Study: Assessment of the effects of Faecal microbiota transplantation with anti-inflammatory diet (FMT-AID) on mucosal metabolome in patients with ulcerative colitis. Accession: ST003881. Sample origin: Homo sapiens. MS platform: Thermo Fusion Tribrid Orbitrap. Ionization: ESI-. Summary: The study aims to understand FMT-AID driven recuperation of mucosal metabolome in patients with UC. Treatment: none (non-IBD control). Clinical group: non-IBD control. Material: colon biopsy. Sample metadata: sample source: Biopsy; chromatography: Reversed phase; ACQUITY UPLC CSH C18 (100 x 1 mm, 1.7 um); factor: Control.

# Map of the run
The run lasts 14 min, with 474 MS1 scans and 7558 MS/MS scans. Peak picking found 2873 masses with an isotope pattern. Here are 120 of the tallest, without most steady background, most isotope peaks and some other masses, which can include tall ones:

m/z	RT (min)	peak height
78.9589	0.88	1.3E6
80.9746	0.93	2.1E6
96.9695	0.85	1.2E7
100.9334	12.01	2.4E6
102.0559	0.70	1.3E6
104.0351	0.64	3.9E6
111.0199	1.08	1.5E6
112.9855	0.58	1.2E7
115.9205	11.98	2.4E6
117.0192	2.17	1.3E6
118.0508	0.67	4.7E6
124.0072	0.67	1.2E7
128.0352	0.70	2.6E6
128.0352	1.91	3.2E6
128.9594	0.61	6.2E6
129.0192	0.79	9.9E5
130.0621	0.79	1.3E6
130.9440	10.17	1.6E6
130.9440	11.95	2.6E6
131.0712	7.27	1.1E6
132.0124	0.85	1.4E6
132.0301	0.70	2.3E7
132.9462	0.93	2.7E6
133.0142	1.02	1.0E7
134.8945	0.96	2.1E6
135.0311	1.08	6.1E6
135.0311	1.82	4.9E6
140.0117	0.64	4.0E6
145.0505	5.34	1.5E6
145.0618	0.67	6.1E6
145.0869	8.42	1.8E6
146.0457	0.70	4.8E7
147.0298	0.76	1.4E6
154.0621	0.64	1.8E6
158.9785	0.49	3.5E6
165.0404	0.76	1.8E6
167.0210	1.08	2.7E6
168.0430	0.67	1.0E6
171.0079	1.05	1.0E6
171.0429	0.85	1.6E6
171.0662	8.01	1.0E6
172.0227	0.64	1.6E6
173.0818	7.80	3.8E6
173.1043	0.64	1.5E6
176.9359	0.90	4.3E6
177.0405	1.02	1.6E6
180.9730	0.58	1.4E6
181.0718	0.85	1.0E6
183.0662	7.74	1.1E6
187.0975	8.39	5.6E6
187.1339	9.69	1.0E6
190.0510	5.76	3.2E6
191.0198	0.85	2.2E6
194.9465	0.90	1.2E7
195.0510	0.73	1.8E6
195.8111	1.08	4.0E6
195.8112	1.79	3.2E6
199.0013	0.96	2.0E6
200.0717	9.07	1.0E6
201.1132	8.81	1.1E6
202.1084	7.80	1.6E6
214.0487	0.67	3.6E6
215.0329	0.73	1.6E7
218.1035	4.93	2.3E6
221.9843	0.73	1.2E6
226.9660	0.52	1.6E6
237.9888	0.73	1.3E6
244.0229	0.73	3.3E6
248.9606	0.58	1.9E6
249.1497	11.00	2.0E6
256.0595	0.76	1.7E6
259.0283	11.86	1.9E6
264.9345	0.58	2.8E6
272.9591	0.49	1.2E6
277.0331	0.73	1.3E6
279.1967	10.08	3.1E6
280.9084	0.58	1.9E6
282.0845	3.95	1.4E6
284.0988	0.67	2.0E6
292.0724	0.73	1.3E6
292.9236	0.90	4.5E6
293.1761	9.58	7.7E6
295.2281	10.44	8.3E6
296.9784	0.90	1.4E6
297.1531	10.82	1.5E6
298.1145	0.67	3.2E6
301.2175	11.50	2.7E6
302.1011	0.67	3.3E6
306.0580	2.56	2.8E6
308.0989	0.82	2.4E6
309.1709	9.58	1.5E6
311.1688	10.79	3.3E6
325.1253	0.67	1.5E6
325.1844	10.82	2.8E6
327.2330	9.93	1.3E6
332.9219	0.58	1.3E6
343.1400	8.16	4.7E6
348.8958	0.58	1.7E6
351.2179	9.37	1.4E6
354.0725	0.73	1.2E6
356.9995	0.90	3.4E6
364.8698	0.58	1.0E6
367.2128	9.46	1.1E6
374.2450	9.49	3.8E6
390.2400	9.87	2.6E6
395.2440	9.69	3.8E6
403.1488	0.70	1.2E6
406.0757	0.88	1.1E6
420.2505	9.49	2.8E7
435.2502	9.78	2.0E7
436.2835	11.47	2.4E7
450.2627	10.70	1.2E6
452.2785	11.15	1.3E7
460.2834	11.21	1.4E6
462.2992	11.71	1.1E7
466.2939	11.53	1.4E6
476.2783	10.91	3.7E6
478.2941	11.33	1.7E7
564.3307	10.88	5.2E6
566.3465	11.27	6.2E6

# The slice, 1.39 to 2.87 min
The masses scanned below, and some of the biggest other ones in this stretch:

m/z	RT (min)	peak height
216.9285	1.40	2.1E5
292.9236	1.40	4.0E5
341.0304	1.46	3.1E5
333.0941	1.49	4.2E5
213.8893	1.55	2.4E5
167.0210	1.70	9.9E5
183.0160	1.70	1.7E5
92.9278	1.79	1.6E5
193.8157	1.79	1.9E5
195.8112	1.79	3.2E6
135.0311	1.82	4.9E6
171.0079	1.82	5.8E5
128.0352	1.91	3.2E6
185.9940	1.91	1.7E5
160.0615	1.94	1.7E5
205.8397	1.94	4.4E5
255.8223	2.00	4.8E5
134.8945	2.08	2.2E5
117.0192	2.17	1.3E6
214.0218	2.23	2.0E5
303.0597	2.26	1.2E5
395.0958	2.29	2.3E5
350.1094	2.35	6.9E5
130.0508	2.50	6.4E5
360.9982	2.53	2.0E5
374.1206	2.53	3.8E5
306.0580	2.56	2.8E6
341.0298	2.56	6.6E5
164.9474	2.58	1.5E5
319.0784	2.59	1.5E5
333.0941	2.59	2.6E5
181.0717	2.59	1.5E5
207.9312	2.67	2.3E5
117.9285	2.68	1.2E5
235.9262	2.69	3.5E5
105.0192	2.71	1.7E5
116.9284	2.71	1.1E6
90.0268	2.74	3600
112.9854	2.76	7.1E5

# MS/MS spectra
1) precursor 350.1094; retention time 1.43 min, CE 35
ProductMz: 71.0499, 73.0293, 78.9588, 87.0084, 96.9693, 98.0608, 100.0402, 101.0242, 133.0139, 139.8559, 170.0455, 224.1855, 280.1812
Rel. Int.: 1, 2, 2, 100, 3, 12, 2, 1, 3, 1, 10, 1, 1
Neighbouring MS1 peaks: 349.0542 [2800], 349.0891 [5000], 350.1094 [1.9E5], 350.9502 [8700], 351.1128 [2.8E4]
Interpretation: Likely formula C13H21NO10 ([M-H]-, ion C13H20NO10-).
Peaks: 170.0455 C7H8NO4- | 98.0608 C5H8NO- | 87.0084 C3H3O3-
Possible structures for C13H21NO10 [M-H]- (probability): 0.47 N-Acetyl-9-O-acetylneuraminic acid, CC(=O)NC1C(O)CC(O)(C(=O)O)OC1C(O)C(O)COC(C)=O | 0.10 7-O-Acetyl-N-acetylneuraminic acid, CC(=O)NC1C(O)CC(O)(C(=O)O)OC1C(OC(C)=O)C(O)CO | 0.05 CC(=O)NC(C(O)CC(=O)C(=O)O)C(O)C(O)C(O)COC(C)=O | 0.04 CC(=O)NC1C(O)CC(O)(C(=O)O)OC1C(O)C(CO)OC(C)=O | 0.03 CC(=O)NC1C(OC(C)=O)CC(O)(C(=O)O)OC1C(O)C(O)CO | 0.31 not listed

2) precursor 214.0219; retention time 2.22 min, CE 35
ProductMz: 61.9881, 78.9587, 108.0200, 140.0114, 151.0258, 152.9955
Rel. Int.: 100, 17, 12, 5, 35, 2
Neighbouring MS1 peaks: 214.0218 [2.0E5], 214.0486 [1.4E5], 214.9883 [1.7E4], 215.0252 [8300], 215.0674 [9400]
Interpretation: Best ion formula, uncertain: C5H4N5O5-.
Peaks: 108.0200 C4H2N3O-

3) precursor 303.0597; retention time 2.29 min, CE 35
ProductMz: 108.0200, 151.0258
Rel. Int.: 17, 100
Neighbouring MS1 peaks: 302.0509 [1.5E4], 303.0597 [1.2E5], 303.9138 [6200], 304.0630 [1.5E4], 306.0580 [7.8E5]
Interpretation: Ion formula C10H7N8O4-; adduct and structure open.
Peaks: 151.0258 C5H3N4O2- | 108.0200 C4H2N3O-

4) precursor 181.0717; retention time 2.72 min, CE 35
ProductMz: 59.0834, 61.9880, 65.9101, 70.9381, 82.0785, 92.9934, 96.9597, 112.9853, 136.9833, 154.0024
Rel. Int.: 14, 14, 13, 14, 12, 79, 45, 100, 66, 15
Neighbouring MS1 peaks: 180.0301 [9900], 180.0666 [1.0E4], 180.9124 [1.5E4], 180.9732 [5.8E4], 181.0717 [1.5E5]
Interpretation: Best ion formula, uncertain: C6H13O6-. Some main peaks are unassigned, so the spectrum may be mixed.

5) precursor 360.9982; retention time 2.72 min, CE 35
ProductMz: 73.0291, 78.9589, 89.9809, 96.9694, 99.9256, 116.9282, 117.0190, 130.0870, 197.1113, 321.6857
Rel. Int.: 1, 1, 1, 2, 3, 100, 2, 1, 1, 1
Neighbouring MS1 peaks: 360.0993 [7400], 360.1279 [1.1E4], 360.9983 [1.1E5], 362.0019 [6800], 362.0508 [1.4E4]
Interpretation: Likely inorganic or metal-containing ion.

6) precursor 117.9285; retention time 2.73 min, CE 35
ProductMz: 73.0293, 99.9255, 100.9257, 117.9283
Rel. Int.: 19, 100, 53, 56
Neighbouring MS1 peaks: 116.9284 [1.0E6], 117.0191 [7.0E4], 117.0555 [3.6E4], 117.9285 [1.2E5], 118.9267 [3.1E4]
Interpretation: Likely inorganic or metal-containing ion.

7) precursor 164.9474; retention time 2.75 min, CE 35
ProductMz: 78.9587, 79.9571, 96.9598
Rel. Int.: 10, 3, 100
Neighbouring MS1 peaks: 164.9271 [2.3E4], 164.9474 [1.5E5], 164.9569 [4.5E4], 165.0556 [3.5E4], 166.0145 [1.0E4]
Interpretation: Likely inorganic or metal-containing ion.

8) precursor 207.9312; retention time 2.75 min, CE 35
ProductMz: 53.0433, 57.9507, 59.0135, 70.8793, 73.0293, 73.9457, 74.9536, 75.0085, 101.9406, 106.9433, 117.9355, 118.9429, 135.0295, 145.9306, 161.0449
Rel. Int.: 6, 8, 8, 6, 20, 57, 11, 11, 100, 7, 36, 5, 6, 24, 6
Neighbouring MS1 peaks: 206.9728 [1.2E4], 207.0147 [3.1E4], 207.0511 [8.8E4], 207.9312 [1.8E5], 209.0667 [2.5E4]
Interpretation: Likely inorganic or metal-containing ion.

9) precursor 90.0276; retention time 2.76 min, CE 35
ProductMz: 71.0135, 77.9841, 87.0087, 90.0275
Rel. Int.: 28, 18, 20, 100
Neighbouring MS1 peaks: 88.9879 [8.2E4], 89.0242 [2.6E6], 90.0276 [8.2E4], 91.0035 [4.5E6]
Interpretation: Best ion formula, uncertain: C3H5O3-. What was isolated is the M+1 isotope of that ion.

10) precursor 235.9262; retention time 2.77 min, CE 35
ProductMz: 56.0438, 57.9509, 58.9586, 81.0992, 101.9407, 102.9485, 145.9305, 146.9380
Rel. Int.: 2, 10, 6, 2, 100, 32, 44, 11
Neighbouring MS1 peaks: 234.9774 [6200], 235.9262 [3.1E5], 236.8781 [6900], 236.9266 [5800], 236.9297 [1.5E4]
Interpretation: Likely inorganic or metal-containing ion.

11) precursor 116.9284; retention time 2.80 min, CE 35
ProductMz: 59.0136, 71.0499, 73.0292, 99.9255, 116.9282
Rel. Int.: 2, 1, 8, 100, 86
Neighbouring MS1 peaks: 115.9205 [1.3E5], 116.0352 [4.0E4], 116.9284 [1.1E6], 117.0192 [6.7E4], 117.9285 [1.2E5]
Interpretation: Likely inorganic or metal-containing ion.

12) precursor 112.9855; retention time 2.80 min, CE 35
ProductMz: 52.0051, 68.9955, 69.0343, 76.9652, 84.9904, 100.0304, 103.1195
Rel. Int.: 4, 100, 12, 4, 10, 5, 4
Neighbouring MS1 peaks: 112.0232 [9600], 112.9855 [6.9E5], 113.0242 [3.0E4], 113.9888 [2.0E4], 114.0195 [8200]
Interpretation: [M-H]- of C2HF3O2, probably Trifluoroacetic acid, O=C(O)C(F)(F)F.
Peaks: 84.9904 CF3O- | 68.9955 CF3-
Possible structures for C2HF3O2 [M-H]- (probability): 0.81 Trifluoroacetic acid, O=C(O)C(F)(F)F | 0.19 not listed

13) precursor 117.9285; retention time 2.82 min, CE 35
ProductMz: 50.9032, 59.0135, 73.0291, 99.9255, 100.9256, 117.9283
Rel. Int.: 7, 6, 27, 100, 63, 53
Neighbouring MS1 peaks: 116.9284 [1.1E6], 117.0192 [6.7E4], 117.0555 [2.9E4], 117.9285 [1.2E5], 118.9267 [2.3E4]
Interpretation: Likely inorganic or metal-containing ion.

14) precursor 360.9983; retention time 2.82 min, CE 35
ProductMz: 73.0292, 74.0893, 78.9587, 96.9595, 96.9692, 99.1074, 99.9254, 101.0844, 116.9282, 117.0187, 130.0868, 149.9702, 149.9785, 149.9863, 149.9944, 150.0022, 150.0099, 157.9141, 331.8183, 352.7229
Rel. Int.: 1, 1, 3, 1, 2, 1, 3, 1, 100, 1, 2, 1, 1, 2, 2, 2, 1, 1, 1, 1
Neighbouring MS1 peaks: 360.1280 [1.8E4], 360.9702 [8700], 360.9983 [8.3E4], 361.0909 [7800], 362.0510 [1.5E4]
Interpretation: Likely inorganic or metal-containing ion.

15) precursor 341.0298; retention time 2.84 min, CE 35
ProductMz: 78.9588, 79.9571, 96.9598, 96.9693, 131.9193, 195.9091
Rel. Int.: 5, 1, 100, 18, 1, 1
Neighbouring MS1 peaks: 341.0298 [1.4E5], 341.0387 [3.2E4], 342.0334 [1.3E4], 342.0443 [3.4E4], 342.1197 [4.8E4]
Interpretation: Tentative formulas, best first: C9H13N2O10S- 0.32. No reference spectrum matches.

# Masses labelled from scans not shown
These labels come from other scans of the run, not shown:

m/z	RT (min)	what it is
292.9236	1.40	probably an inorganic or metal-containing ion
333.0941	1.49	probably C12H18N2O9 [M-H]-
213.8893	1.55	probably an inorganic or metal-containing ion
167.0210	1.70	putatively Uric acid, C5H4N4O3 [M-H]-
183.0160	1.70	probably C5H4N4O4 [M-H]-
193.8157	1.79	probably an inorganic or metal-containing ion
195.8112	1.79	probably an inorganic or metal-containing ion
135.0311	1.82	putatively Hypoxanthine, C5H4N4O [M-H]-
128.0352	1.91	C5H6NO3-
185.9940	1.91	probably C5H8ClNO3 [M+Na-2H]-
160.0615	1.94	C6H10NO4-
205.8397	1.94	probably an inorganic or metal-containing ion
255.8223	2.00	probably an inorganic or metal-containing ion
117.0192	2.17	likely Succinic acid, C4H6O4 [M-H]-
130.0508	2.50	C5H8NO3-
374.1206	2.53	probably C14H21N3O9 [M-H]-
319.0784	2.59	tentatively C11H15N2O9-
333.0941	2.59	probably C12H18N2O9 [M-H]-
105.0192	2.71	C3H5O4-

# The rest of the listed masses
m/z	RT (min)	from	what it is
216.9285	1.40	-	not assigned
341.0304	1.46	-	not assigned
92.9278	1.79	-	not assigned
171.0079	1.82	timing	probably [M+Cl]- of the molecule that gives 135.0311 (putatively Hypoxanthine)
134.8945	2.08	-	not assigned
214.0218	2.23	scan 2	tentatively C5H4N5O5-
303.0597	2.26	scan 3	C10H7N8O4-
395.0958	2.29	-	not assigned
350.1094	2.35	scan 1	probably C13H21NO10 [M-H]-
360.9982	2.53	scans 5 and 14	probably an inorganic or metal-containing ion
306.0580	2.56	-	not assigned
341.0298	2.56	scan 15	not assigned
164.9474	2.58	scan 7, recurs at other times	probably an inorganic or metal-containing ion (perhaps background, or a peak's tail)
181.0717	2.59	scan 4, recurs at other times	tentatively C6H13O6- (the spectrum may be mixed) (perhaps background, or a peak's tail)
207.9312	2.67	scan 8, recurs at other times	probably an inorganic or metal-containing ion (perhaps background, or a peak's tail)
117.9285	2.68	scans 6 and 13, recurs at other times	probably an inorganic or metal-containing ion (perhaps background, or a peak's tail)
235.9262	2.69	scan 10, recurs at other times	probably an inorganic or metal-containing ion (perhaps background, or a peak's tail)
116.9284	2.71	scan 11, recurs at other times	probably an inorganic or metal-containing ion (perhaps background, or a peak's tail)
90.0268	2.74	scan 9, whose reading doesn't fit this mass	not assigned
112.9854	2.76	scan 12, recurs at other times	likely Trifluoroacetic acid, C2HF3O2 [M-H]-, usually a lab contaminant (perhaps background, or a peak's tail)

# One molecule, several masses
- At 1.82 min, 2 masses probably come from one molecule, putatively Hypoxanthine (C5H4N4O): 135.0311 [M-H]- and 171.0079 [M+Cl]-.